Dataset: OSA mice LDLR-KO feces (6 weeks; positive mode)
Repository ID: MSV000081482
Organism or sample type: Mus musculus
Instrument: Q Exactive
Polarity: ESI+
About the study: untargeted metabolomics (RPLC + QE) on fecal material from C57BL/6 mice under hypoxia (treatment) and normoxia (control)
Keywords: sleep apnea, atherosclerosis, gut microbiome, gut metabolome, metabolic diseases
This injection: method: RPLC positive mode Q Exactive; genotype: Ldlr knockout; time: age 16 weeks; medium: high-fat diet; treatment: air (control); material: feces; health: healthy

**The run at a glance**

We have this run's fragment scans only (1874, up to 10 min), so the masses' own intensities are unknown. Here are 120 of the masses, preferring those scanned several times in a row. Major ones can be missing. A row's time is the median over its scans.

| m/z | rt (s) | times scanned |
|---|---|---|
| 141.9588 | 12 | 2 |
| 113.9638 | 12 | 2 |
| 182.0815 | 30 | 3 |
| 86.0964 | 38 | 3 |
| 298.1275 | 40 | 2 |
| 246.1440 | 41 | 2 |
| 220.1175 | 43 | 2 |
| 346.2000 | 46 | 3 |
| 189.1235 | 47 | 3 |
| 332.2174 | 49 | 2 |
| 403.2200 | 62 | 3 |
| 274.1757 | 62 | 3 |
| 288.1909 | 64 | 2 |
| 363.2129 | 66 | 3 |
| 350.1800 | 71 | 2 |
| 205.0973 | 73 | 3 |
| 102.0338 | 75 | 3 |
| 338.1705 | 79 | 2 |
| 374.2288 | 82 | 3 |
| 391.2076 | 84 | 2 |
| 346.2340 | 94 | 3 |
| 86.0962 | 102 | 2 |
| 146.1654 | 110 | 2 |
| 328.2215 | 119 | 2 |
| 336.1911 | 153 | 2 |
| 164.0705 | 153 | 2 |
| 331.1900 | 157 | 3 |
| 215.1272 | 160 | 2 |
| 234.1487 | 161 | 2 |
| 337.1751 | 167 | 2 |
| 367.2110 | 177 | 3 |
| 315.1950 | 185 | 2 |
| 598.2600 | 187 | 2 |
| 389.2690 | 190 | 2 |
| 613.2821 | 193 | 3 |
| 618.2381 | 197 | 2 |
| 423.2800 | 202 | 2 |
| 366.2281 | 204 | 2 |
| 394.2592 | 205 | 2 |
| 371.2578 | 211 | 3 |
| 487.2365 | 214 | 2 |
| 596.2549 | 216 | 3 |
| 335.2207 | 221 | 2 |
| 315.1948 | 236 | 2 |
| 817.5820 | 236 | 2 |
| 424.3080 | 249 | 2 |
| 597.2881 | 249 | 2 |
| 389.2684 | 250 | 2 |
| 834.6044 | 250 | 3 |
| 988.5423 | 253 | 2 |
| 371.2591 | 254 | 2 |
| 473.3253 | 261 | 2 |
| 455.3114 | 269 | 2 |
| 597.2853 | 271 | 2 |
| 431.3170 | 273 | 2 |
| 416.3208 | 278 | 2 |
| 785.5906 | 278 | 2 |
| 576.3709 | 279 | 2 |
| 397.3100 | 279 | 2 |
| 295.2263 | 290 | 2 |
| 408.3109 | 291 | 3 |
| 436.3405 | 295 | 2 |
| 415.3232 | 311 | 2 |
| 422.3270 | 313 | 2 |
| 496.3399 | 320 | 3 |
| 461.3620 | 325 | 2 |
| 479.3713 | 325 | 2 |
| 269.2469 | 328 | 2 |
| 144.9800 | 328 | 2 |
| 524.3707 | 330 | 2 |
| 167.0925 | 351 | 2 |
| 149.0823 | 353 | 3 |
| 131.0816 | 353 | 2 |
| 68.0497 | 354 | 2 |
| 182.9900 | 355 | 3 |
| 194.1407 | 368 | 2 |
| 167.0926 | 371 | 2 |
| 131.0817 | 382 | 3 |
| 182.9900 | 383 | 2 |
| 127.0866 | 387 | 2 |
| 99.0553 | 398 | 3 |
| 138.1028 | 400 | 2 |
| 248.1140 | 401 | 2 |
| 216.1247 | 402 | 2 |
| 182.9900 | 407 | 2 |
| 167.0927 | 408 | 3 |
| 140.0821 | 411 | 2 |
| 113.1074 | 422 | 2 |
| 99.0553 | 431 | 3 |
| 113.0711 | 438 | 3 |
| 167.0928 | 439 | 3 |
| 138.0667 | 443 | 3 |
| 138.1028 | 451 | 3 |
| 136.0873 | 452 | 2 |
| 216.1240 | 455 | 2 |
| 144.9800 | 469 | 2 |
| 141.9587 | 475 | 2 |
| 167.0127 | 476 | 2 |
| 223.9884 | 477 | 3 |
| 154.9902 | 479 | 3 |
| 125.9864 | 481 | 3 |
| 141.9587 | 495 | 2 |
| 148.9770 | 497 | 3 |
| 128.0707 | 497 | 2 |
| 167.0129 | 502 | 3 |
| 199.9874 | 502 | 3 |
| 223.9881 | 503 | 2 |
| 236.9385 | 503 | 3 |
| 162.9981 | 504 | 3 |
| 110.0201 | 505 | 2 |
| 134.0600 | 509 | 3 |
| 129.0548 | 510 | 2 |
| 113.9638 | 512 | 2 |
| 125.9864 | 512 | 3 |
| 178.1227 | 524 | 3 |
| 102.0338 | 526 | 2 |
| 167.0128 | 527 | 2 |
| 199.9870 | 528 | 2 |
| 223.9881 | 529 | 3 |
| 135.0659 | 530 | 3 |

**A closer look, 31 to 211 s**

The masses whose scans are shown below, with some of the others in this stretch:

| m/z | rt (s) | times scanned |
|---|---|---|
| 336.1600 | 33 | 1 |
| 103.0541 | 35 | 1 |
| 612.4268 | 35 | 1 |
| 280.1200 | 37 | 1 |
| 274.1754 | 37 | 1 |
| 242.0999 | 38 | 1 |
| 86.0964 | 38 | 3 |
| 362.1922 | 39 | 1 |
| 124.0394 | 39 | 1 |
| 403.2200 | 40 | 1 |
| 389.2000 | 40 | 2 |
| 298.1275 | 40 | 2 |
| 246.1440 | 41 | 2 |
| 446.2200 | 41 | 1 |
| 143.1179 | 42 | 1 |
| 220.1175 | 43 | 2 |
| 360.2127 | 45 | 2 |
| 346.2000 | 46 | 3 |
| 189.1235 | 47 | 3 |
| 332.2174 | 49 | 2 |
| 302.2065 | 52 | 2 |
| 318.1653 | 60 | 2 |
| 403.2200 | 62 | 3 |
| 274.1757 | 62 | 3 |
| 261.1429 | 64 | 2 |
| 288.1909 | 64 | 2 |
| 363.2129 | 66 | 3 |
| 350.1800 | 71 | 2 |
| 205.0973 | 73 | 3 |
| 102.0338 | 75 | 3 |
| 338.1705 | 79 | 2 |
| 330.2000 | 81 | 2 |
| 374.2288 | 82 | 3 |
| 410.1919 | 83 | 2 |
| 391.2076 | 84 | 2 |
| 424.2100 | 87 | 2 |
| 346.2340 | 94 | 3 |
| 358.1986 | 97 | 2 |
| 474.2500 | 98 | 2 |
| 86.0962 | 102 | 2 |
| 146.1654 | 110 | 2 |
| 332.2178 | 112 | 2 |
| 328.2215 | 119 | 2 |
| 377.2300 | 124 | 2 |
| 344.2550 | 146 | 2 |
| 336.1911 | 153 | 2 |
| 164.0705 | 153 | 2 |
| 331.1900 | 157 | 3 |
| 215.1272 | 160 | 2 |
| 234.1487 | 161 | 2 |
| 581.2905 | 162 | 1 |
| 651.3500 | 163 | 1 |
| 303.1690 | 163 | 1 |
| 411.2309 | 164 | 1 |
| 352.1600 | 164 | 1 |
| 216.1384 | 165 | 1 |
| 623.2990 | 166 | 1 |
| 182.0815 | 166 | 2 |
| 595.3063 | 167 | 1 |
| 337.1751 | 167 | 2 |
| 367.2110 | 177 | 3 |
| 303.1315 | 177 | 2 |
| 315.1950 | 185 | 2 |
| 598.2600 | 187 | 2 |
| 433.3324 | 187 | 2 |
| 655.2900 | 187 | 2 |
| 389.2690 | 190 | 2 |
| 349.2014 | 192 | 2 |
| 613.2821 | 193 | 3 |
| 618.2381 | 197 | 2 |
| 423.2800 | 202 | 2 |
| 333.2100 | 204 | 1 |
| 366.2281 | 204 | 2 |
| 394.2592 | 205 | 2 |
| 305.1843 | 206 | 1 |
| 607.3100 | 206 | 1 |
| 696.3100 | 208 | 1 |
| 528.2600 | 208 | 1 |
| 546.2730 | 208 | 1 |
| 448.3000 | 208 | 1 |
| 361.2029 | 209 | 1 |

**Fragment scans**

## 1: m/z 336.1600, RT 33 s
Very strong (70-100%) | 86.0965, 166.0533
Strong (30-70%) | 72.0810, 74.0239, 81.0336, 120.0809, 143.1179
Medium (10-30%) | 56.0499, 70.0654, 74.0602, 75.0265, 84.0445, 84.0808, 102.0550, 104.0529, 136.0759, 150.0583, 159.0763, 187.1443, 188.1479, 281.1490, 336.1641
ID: Best ion formula, uncertain: C13H26N3O5S+. The call may need more than this one scan. Confidence 0.67.
Peaks: 188.1479 C10H22NS+ (loss of C3H4N2O5); 187.1443 C9H19N2O2+ (loss of C4H7NO3S); 166.0533 C5H12NO3S+ (loss of C8H14N2O2); 159.0763 C6H11N2O3+ (loss of C7H15NO2S); 150.0583 C5H12NO2S+ (loss of C8H14N2O3); 143.1179 C7H15N2O+ (loss of C6H11NO4S); 136.0759 C8H10NO+; 120.0809 C8H10N+; 104.0529 C4H10NS+; 102.0550 C4H8NO2+; 86.0965 C5H12N+; 84.0808 C5H10N+; 84.0445 C4H6NO+; 81.0336 C5H5O+; 75.0265 C3H7S+; 74.0602 C3H8NO+; 74.0239 C2H4NO2+; 72.0810 C4H10N+; 70.0654 C4H8N+; 56.0499 C3H6N+

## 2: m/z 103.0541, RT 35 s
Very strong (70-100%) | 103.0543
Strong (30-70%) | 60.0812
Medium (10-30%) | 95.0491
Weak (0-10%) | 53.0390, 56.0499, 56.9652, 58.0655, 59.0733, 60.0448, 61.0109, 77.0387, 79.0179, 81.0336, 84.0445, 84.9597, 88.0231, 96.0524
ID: Best ion formula, uncertain: C8H7+. The call may need more than this one scan.

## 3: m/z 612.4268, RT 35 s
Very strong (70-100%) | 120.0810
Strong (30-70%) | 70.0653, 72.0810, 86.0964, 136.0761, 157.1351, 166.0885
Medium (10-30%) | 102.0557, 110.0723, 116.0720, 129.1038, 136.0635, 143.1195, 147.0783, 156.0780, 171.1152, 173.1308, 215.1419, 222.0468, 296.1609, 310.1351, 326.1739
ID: Fragments with one fitting formula: 120.0810 C8H10N+, 102.0557 C4H8NO2+, 86.0964 C5H12N+, 72.0810 C4H10N+, 70.0653 C4H8N+. Often a marker: 120.0810 (phenylalanine immonium), 86.0964 (leucine or isoleucine immonium), 70.0653 (proline immonium); isomers are possible.

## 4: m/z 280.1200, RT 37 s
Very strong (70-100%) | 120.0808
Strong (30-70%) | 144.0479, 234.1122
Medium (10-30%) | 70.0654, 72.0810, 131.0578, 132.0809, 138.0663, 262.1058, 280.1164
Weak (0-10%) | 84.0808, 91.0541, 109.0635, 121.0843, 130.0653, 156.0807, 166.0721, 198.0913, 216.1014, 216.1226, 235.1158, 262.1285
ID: Likely metal adduct ion. Confidence 0.55.

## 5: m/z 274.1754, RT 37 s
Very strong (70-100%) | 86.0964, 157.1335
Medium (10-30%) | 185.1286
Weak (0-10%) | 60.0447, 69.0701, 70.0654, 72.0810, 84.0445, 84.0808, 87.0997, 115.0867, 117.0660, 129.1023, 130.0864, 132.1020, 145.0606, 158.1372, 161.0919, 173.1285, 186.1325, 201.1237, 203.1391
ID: Ion C12H24N3O4+, likely [M+H]+ of C12H23N3O4; structure open. Confidence 0.97. Class: Polypeptides.
Chance of each structure for C12H23N3O4 [M+H]+: Ile-Ala-Ala, CCC(C)C(N)C(=O)NC(C)C(=O)NC(C)C(=O)O: 0.13; Leu-Ala-Ala, CC(C)CC(N)C(=O)NC(C)C(=O)NC(C)C(=O)O: 0.07; Ala-Ile-Ala, CCC(C)C(NC(=O)C(C)N)C(=O)NC(C)C(=O)O: 0.05; Ala-Leu-Ala, CC(C)CC(NC(=O)C(C)N)C(=O)NC(C)C(=O)O: 0.03; none of these: 0.72
Peaks: 185.1286 C9H17N2O2+ (loss of C3H7NO2); 173.1285 C8H17N2O2+ (loss of C4H7NO2); 161.0919 C6H13N2O3+ (loss of C6H11NO); 157.1335 C8H17N2O+ (loss of C4H7NO3); 132.1020 C6H14NO2+ (loss of C6H10N2O2); 86.0964 C5H12N+ (loss of C7H12N2O4); 70.0654 C4H8N+

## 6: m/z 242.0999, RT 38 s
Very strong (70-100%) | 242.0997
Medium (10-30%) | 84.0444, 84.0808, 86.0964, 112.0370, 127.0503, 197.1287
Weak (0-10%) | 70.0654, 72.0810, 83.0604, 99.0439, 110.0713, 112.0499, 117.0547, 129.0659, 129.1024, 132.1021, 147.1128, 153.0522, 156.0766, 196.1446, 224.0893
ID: Ion formula C9H17NNaO5+; adduct and structure open. Confidence 1.00.
Peaks: 242.0997 C9H17NNaO5+ (precursor); 224.0893 C9H15NNaO4+ (loss of H2O); 153.0522 C6H10NaO3+ (loss of C3H7NO2); 132.1021 C6H14NO2+ (loss of C3H3NaO3); 117.0547 C5H9O3+ (loss of C4H8NNaO2); 112.0370 C3H7NNaO2+ (loss of C6H10O3); 99.0439 C5H7O2+ (loss of C4H10NNaO3); 86.0964 C5H12N+ (loss of C4H5NaO5); 84.0808 C5H10N+ (loss of C4H7NaO5); 84.0444 C4H6NO+ (loss of C5H11NaO4); 72.0810 C4H10N+ (loss of C5H7NaO5); 70.0654 C4H8N+ (loss of C5H9NaO5)

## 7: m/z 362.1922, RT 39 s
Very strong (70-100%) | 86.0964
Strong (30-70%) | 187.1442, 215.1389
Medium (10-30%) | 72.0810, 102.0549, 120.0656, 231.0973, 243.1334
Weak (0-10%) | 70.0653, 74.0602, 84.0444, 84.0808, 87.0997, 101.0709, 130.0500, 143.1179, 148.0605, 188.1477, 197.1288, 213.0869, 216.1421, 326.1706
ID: Ion C15H28N3O7+, likely [M+H]+ of C15H27N3O7; structure open. Confidence 0.99.
Chance of each structure for C15H27N3O7 [M+H]+: Leu-Glu-Thr, CC(C)CC(N)C(=O)NC(CCC(=O)O)C(=O)NC(C(=O)O)C(C)O: 0.09; Ile-Glu-Thr, CCC(C)C(N)C(=O)NC(CCC(=O)O)C(=O)NC(C(=O)O)C(C)O: 0.05; Leu-Thr-Glu, CC(C)CC(N)C(=O)NC(C(=O)NC(CCC(=O)O)C(=O)O)C(C)O: 0.04; none of these: 0.82
Peaks: 243.1334 C11H19N2O4+ (loss of C4H9NO3); 231.0973 C9H15N2O5+ (loss of C6H13NO2); 215.1389 C10H19N2O3+ (loss of C5H9NO4); 213.0869 C9H13N2O4+ (loss of C6H15NO3); 197.1288 C10H17N2O2+ (loss of C5H11NO5); 187.1442 C9H19N2O2+ (loss of C6H9NO5); 148.0605 C5H10NO4+; 143.1179 C7H15N2O+; 130.0500 C5H8NO3+; 120.0656 C4H10NO3+; 102.0549 C4H8NO2+; 101.0709 C4H9N2O+; 86.0964 C5H12N+; 84.0444 C4H6NO+; 74.0602 C3H8NO+; 72.0810 C4H10N+; 70.0653 C4H8N+

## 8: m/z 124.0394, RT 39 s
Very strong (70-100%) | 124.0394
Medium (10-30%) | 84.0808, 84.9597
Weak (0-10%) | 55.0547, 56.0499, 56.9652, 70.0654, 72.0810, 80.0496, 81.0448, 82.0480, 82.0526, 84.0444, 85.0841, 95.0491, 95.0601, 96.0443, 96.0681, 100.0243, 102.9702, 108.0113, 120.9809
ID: Ion C6H6NO2+, likely [M+H]+ of C6H5NO2; structure open.

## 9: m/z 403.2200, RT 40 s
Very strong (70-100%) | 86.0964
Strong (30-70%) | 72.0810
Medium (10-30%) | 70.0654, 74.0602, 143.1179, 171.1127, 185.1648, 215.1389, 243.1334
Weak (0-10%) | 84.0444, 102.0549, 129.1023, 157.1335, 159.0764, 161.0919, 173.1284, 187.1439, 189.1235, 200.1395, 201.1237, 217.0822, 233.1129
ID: Best ion formula, uncertain: C17H31N4O7+. Confidence 0.53.
Peaks: 243.1334 C11H19N2O4+ (loss of C6H12N2O3); 233.1129 C9H17N2O5+ (loss of C8H14N2O2); 217.0822 C8H13N2O5+ (loss of C9H18N2O2); 215.1389 C10H19N2O3+ (loss of C7H12N2O4); 201.1237 C9H17N2O3+; 200.1395 C9H18N3O2+; 189.1235 C8H17N2O3+; 187.1439 C9H19N2O2+; 185.1648 C10H21N2O+; 173.1284 C8H17N2O2+; 171.1127 C8H15N2O2+; 161.0919 C6H13N2O3+; 159.0764 C6H11N2O3+; 157.1335 C8H17N2O+; 143.1179 C7H15N2O+; 129.1023 C6H13N2O+; 102.0549 C4H8NO2+; 86.0964 C5H12N+; 84.0444 C4H6NO+; 74.0602 C3H8NO+; 72.0810 C4H10N+; 70.0654 C4H8N+

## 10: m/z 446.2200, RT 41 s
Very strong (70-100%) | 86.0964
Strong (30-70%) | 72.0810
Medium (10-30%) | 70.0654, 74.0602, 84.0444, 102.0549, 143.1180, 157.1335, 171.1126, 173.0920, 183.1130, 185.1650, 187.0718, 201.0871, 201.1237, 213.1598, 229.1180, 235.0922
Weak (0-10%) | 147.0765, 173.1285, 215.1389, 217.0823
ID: Fragments with one fitting formula: 102.0549 C4H8NO2+, 86.0964 C5H12N+, 84.0444 C4H6NO+, 74.0602 C3H8NO+, 72.0810 C4H10N+, 70.0654 C4H8N+. Often a marker: 86.0964 (leucine or isoleucine immonium), 70.0654 (proline immonium); isomers are possible.

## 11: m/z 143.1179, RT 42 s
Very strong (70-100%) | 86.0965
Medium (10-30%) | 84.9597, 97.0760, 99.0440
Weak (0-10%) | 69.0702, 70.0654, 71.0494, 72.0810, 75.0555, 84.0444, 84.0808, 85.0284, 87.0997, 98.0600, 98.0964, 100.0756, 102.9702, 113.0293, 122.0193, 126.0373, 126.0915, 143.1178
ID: Best ion formula, uncertain: C7H15N2O+. Confidence 0.81.
Peaks: 143.1178 C7H15N2O+ (precursor); 126.0915 C7H12NO+ (loss of NH3); 100.0756 C5H10NO+ (loss of C2H5N); 98.0964 C6H12N+ (loss of CH3NO); 98.0600 C5H8NO+ (loss of C2H7N); 97.0760 C5H9N2+ (loss of C2H6O); 86.0965 C5H12N+ (loss of C2H3NO); 84.0808 C5H10N+ (loss of C2H5NO); 84.0444 C4H6NO+ (loss of C3H9N); 75.0555 C2H7N2O+ (loss of C5H8); 72.0810 C4H10N+ (loss of C3H5NO); 70.0654 C4H8N+ (loss of C3H7NO); 69.0702 C5H9+ (loss of C2H6N2O)

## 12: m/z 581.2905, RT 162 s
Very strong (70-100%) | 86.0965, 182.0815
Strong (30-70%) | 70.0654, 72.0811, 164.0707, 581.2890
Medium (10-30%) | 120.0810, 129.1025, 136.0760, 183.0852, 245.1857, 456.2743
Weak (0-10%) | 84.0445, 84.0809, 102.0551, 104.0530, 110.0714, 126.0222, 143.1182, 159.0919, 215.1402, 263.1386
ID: Fragments with one fitting formula: 120.0810 C8H10N+, 102.0551 C4H8NO2+, 86.0965 C5H12N+, 84.0809 C5H10N+, 84.0445 C4H6NO+, 72.0811 C4H10N+, 70.0654 C4H8N+. Often a marker: 120.0810 (phenylalanine immonium), 86.0965 (leucine or isoleucine immonium), 70.0654 (proline immonium); isomers are possible. Tentative formulas, best first: C25H45N2O13+ 0.08.

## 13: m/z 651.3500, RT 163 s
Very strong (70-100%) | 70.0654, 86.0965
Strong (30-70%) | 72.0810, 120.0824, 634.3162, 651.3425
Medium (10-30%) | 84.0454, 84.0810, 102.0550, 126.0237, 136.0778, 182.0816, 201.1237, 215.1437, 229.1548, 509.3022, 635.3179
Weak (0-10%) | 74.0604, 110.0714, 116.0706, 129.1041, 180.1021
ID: Fragments with one fitting formula: 116.0706 C5H10NO2+, 102.0550 C4H8NO2+, 86.0965 C5H12N+, 84.0810 C5H10N+, 84.0454 C4H6NO+, 74.0604 C3H8NO+, 72.0810 C4H10N+, 70.0654 C4H8N+. Often a marker: 86.0965 (leucine or isoleucine immonium), 70.0654 (proline immonium); isomers are possible.

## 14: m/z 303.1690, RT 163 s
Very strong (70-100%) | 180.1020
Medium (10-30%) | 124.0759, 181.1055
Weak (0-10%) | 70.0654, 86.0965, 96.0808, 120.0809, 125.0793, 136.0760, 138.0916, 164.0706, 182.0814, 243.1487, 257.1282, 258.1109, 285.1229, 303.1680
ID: Best ion formula, uncertain: C17H23N2O3+. Confidence 0.53.
Peaks: 303.1680 C17H23N2O3+ (precursor); 180.1020 C10H14NO2+ (loss of C7H9NO); 164.0706 C9H10NO2+ (loss of C8H13NO); 124.0759 C7H10NO+ (loss of C10H13NO2)

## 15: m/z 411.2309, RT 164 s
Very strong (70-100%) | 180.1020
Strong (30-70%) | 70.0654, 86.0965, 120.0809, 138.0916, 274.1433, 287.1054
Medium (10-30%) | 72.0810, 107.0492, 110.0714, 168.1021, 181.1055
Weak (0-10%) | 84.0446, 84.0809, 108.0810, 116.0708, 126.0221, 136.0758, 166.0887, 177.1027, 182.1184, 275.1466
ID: Best ion formula, uncertain: C24H31N2O4+. A better scan would help confirm this. Confidence 0.74.
Peaks: 274.1433 C16H20NO3+ (loss of C8H11NO); 182.1184 C10H16NO2+; 180.1020 C10H14NO2+; 177.1027 C10H13N2O+; 168.1021 C9H14NO2+; 138.0916 C8H12NO+; 136.0758 C8H10NO+; 120.0809 C8H10N+; 116.0708 C5H10NO2+; 108.0810 C7H10N+; 107.0492 C7H7O+; 86.0965 C5H12N+; 84.0809 C5H10N+; 84.0446 C4H6NO+; 72.0810 C4H10N+; 70.0654 C4H8N+

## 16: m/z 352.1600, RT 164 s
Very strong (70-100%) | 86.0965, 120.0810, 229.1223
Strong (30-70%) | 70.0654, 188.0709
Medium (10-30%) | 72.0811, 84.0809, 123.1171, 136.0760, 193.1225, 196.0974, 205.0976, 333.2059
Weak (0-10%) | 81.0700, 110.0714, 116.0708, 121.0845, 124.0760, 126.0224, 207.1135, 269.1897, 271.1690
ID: Fragments with one fitting formula: 123.1171 C9H15+, 120.0810 C8H10N+, 116.0708 C5H10NO2+, 86.0965 C5H12N+, 84.0809 C5H10N+, 81.0700 C6H9+, 72.0811 C4H10N+, 70.0654 C4H8N+. Often a marker: 120.0810 (phenylalanine immonium), 86.0965 (leucine or isoleucine immonium), 70.0654 (proline immonium); isomers are possible.

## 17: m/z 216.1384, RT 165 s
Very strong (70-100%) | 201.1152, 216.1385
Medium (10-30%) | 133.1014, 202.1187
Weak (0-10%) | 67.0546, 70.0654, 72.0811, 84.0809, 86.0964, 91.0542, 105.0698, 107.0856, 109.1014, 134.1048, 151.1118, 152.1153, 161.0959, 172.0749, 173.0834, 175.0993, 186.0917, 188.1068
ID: Ion C14H18NO+, likely [M+H]+ of C14H17NO; structure open. Confidence 0.86.
Chance of each structure for C14H17NO [M+H]+: 6-methoxy-4a-methyl-1,2,3,4-tetrahydrocarbazole, COc1ccc2c(c1)C1(C)CCCCC1=N2: 0.06; 7-methoxy-9-methyl-1,2,3,4-tetrahydrocarbazole, COc1ccc2c3c(n(C)c2c1)CCCC3: 0.05; 8-methoxy-5-methyl-2,3,4,9-tetrahydro-1H-carbazole, COc1ccc(C)c2c3c([nH]c12)CCCC3: 0.05; COc1cc2c3c(c1)c(C)c(C)n3CCC2: 0.04; 8-methoxy-9-methyl-1,2,3,4-tetrahydrocarbazole, COc1cccc2c3c(n(C)c12)CCCC3: 0.04; none of these: 0.76
Peaks: 216.1385 C14H18NO+ (precursor); 201.1152 C13H15NO+•; 188.1068 C12H14NO+ (loss of C2H4); 151.1118 C10H15O+ (loss of C4H3N); 133.1014 C10H13+ (loss of C4H5NO); 109.1014 C8H13+ (loss of C6H5NO); 72.0811 C4H10N+ (loss of C10H8O); 70.0654 C4H8N+ (loss of C10H10O)

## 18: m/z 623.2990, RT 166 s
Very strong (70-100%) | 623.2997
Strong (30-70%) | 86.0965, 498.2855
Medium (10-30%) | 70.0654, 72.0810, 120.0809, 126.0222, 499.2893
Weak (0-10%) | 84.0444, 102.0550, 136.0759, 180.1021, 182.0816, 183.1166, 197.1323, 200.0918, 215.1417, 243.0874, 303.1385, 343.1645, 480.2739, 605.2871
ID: Mass differences fit H2O to 605.2871. Fragments with one fitting formula: 120.0809 C8H10N+, 102.0550 C4H8NO2+, 86.0965 C5H12N+, 84.0444 C4H6NO+, 72.0810 C4H10N+, 70.0654 C4H8N+. Often a marker: 120.0809 (phenylalanine immonium), 86.0965 (leucine or isoleucine immonium), 84.0444 (glutamate or glutamine fragment); isomers are possible. Tentative formulas, best first: C31H47N2O9S+ 0.20.

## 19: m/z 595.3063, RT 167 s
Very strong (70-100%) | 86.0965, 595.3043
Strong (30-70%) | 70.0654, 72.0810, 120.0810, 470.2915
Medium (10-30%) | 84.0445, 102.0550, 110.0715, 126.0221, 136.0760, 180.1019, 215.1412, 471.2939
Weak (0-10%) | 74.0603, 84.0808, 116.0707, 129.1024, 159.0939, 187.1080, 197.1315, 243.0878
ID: Fragments with one fitting formula: 120.0810 C8H10N+, 116.0707 C5H10NO2+, 102.0550 C4H8NO2+, 86.0965 C5H12N+, 84.0808 C5H10N+, 84.0445 C4H6NO+, 74.0603 C3H8NO+, 72.0810 C4H10N+, 70.0654 C4H8N+. Often a marker: 120.0810 (phenylalanine immonium), 86.0965 (leucine or isoleucine immonium), 84.0445 (glutamate or glutamine fragment); isomers are possible.

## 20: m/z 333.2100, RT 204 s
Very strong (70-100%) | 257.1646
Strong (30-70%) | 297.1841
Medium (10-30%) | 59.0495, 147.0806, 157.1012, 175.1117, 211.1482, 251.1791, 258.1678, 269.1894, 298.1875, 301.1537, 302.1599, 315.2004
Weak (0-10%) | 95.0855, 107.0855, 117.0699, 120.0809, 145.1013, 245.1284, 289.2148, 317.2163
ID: Mass differences fit H2O to 315.2004. Fragments with one fitting formula: 157.1012 C12H13+, 145.1013 C11H13+, 120.0809 C8H10N+, 117.0699 C9H9+, 107.0855 C8H11+, 95.0855 C7H11+, 59.0495 C3H7O+.

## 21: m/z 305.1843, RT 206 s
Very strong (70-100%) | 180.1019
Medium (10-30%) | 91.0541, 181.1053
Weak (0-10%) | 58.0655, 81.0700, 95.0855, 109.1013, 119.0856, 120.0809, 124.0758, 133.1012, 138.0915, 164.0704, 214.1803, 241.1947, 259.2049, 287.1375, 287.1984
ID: Fragments with one fitting formula: 91.0541 C7H7+. Tentative formulas, best first: C17H25N2O3+ 0.22.

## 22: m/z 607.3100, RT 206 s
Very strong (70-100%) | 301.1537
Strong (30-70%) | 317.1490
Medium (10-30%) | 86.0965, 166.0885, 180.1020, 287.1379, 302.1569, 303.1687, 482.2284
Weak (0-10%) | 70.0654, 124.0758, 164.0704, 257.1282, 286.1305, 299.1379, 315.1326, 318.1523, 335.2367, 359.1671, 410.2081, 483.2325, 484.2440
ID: Ion C33H43N4O7+, likely [M+H]+ of C33H42N4O7; structure open. Confidence 0.72.
Peaks: 484.2440 C26H34N3O6+ (loss of C7H9NO); 482.2284 C26H32N3O6+ (loss of C7H11NO); 410.2081 C23H28N3O4+ (loss of C10H15NO3); 335.2367 C24H31O+; 317.1490 C17H21N2O4+; 315.1326 C17H19N2O4+; 303.1687 C17H23N2O3+; 301.1537 C17H21N2O3+; 299.1379 C17H19N2O3+; 287.1379 C16H19N2O3+; 257.1282 C15H17N2O2+; 180.1020 C10H14NO2+; 164.0704 C9H10NO2+; 124.0758 C7H10NO+; 86.0965 C5H12N+; 70.0654 C4H8N+

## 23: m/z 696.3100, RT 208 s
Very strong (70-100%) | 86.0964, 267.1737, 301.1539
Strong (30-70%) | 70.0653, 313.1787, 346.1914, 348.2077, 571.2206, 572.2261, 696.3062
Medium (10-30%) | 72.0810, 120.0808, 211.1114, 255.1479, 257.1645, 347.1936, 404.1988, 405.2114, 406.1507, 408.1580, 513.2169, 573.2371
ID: Ion C35H46N5O8S+, likely [M+H]+ of C35H45N5O8S; structure open. Confidence 0.77.
Peaks: 696.3062 C35H46N5O8S+ (precursor); 572.2261 C33H34NO8+; 571.2206 C28H35N4O7S+ (loss of C7H11NO); 257.1645 C16H21N2O+; 120.0808 C8H10N+; 86.0964 C5H12N+; 72.0810 C4H10N+; 70.0653 C4H8N+

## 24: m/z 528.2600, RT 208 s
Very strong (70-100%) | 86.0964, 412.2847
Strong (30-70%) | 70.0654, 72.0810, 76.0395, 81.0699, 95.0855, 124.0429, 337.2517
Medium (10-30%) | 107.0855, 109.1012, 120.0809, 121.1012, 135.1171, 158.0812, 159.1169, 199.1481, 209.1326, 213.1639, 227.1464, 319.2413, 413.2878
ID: Fragments with one fitting formula: 159.1169 C12H15+, 135.1171 C10H15+, 121.1012 C9H13+, 120.0809 C8H10N+, 109.1012 C8H13+, 107.0855 C8H11+, 95.0855 C7H11+, 86.0964 C5H12N+, 81.0699 C6H9+, 76.0395 C2H6NO2+, 72.0810 C4H10N+, 70.0654 C4H8N+. Often a marker: 120.0809 (phenylalanine immonium), 86.0964 (leucine or isoleucine immonium), 70.0654 (proline immonium); isomers are possible. Tentative formulas, best first: C26H42NO8S+ 0.19.

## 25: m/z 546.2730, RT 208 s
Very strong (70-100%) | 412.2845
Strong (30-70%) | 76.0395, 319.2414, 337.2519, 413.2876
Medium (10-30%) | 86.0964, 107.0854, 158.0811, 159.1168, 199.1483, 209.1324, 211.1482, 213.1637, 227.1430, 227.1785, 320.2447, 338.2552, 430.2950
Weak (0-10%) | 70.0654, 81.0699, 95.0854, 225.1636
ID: Tentatively CC(CCC(=O)NCC(=O)O)C1CCC2C3C(O)CC4CC(OS(=O)(=O)O)CCC4(C)C3CC(O)C12C or a related isomer (C26H43NO9S, [M+H]+). Confidence 0.52.
Chance of each structure for C26H43NO9S [M+H]+: CC(CCC(=O)NCC(=O)O)C1CCC2C3C(O)CC4CC(OS(=O)(=O)O)CCC4(C)C3CC(O)C12C: 0.20; CC(CCC(=O)NCC(=O)O)C1CCC2C3C(OS(=O)(=O)O)CC4CC(O)CCC4(C)C3CC(O)C12C: 0.06; none of these: 0.74
Peaks: 412.2845 C23H40O6+•; 337.2519 C24H33O+; 319.2414 C24H31+; 227.1785 C17H23+; 227.1430 C16H19O+; 225.1636 C17H21+; 213.1637 C16H21+; 211.1482 C16H19+; 209.1324 C16H17+; 199.1483 C15H19+; 159.1168 C12H15+; 158.0811 C7H12NO3+; 107.0854 C8H11+; 95.0854 C7H11+; 86.0964 C5H12N+; 81.0699 C6H9+; 76.0395 C2H6NO2+; 70.0654 C4H8N+

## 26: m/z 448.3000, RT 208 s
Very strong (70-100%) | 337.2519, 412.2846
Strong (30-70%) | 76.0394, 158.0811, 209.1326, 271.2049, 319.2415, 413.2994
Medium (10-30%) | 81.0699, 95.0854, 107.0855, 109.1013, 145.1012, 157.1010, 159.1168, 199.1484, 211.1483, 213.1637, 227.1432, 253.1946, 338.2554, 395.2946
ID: Fragments with one fitting formula: 159.1168 C12H15+, 157.1010 C12H13+, 145.1012 C11H13+, 109.1013 C8H13+, 107.0855 C8H11+, 95.0854 C7H11+, 81.0699 C6H9+, 76.0394 C2H6NO2+.

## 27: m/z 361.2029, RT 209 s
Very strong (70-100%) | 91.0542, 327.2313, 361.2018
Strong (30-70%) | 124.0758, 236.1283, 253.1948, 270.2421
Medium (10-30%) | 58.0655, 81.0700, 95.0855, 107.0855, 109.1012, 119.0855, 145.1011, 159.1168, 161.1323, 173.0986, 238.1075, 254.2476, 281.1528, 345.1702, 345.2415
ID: Best ion formula, uncertain: C21H29O5+. Confidence 0.80.
Peaks: 361.2018 C21H29O5+ (precursor); 345.1702 C20H25O5+ (loss of CH4); 281.1528 C19H21O2+; 253.1948 C19H25+ (loss of C2H4O5); 161.1323 C12H17+; 159.1168 C12H15+; 145.1011 C11H13+; 119.0855 C9H11+; 109.1012 C8H13+; 107.0855 C8H11+; 95.0855 C7H11+; 91.0542 C7H7+; 81.0700 C6H9+

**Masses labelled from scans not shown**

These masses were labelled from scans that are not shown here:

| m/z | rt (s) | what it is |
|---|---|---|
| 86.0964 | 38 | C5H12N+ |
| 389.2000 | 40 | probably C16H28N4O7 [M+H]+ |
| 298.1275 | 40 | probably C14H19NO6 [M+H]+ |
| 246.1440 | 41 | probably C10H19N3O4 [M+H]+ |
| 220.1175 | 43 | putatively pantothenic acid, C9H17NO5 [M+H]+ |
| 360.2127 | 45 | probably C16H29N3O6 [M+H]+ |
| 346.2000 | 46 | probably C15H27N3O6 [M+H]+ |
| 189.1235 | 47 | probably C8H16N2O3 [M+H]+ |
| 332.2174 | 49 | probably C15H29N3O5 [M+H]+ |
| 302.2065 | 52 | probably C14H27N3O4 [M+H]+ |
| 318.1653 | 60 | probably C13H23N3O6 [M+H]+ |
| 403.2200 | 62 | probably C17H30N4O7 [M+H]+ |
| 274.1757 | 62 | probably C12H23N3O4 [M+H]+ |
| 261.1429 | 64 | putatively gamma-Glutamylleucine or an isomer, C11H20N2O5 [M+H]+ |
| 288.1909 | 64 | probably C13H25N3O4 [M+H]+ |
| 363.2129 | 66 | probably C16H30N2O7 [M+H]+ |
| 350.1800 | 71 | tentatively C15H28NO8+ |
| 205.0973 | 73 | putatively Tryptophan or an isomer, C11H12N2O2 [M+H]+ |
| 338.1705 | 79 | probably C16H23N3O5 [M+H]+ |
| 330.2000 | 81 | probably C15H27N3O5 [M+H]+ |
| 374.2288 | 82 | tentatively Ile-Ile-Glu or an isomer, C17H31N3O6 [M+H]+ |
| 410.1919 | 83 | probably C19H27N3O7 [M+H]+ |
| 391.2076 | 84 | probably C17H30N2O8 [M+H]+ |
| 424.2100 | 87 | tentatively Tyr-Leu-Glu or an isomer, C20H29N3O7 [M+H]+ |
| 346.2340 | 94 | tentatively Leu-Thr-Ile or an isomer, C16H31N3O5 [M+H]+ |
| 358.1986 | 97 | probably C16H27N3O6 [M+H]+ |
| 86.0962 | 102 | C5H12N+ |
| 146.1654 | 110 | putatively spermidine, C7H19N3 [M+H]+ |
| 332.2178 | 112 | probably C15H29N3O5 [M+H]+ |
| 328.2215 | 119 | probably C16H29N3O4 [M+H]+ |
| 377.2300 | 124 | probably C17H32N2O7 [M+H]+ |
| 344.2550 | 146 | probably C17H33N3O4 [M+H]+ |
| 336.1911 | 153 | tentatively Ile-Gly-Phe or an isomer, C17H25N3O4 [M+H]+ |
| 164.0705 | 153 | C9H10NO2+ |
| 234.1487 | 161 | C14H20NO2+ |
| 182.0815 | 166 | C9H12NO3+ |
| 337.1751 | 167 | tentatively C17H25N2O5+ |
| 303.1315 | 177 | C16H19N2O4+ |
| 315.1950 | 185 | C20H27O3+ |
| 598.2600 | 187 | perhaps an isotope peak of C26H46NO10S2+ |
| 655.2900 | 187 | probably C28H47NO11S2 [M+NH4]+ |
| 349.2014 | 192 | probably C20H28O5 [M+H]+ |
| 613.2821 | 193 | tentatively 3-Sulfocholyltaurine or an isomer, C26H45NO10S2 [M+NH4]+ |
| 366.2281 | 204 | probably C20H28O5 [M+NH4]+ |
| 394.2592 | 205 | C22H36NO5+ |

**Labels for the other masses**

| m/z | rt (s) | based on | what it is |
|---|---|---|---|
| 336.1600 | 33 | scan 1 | tentatively C13H26N3O5S+ |
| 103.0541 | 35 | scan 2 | tentatively C8H7+ |
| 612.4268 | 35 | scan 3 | unknown |
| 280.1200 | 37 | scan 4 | probably a metal adduct ion |
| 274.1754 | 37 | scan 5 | probably C12H23N3O4 [M+H]+ |
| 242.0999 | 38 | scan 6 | C9H17NNaO5+ |
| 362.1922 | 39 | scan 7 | probably C15H27N3O7 [M+H]+ |
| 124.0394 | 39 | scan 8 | probably C6H5NO2 [M+H]+ |
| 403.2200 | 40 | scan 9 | tentatively C17H31N4O7+ |
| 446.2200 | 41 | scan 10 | unknown |
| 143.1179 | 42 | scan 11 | tentatively C7H15N2O+ |
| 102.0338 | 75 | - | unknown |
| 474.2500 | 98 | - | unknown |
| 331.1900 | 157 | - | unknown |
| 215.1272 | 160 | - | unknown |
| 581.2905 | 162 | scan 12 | unknown |
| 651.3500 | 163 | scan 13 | unknown |
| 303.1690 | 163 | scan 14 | tentatively C17H23N2O3+ |
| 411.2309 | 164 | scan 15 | tentatively C24H31N2O4+ |
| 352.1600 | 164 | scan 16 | unknown |
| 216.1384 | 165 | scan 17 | probably C14H17NO [M+H]+ |
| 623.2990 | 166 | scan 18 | unknown |
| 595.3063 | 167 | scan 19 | unknown |
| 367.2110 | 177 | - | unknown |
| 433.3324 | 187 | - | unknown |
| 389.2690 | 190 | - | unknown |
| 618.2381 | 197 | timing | probably [M+Na]+ of the molecule that gives 613.2821 (tentatively 3-Sulfocholyltaurine or an isomer) |
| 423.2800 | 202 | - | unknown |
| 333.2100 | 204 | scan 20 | unknown |
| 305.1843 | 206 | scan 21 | unknown |
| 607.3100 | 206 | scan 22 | probably C33H42N4O7 [M+H]+ |
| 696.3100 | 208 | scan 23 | probably C35H45N5O8S [M+H]+ |
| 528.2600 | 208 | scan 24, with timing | probably [M+H-H2O]+ of the molecule that gives 546.2730 (C26H43NO9S) |
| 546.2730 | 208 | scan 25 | tentatively CC(CCC(=O)NCC(=O)O)C1CCC2C3C(O)CC4CC(OS(=O)(=O)O)CCC4(C)C3CC(O)C12C or an isomer, C26H43NO9S [M+H]+ |
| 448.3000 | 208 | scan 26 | unknown |
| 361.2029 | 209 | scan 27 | tentatively C21H29O5+ |

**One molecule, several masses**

- At 193 s, 2 masses probably come from one molecule, tentatively 3-Sulfocholyltaurine or an isomer (C26H45NO10S2): 613.2821 [M+NH4]+ and 618.2381 [M+Na]+.
- At 208 s, 2 masses probably come from one molecule, tentatively CC(CCC(=O)NCC(=O)O)C1CCC2C3C(O)CC4CC(OS(=O)(=O)O)CCC4(C)C3CC(O)C12C or an isomer (C26H43NO9S): 546.2730 [M+H]+ and 528.2600 [M+H-H2O]+.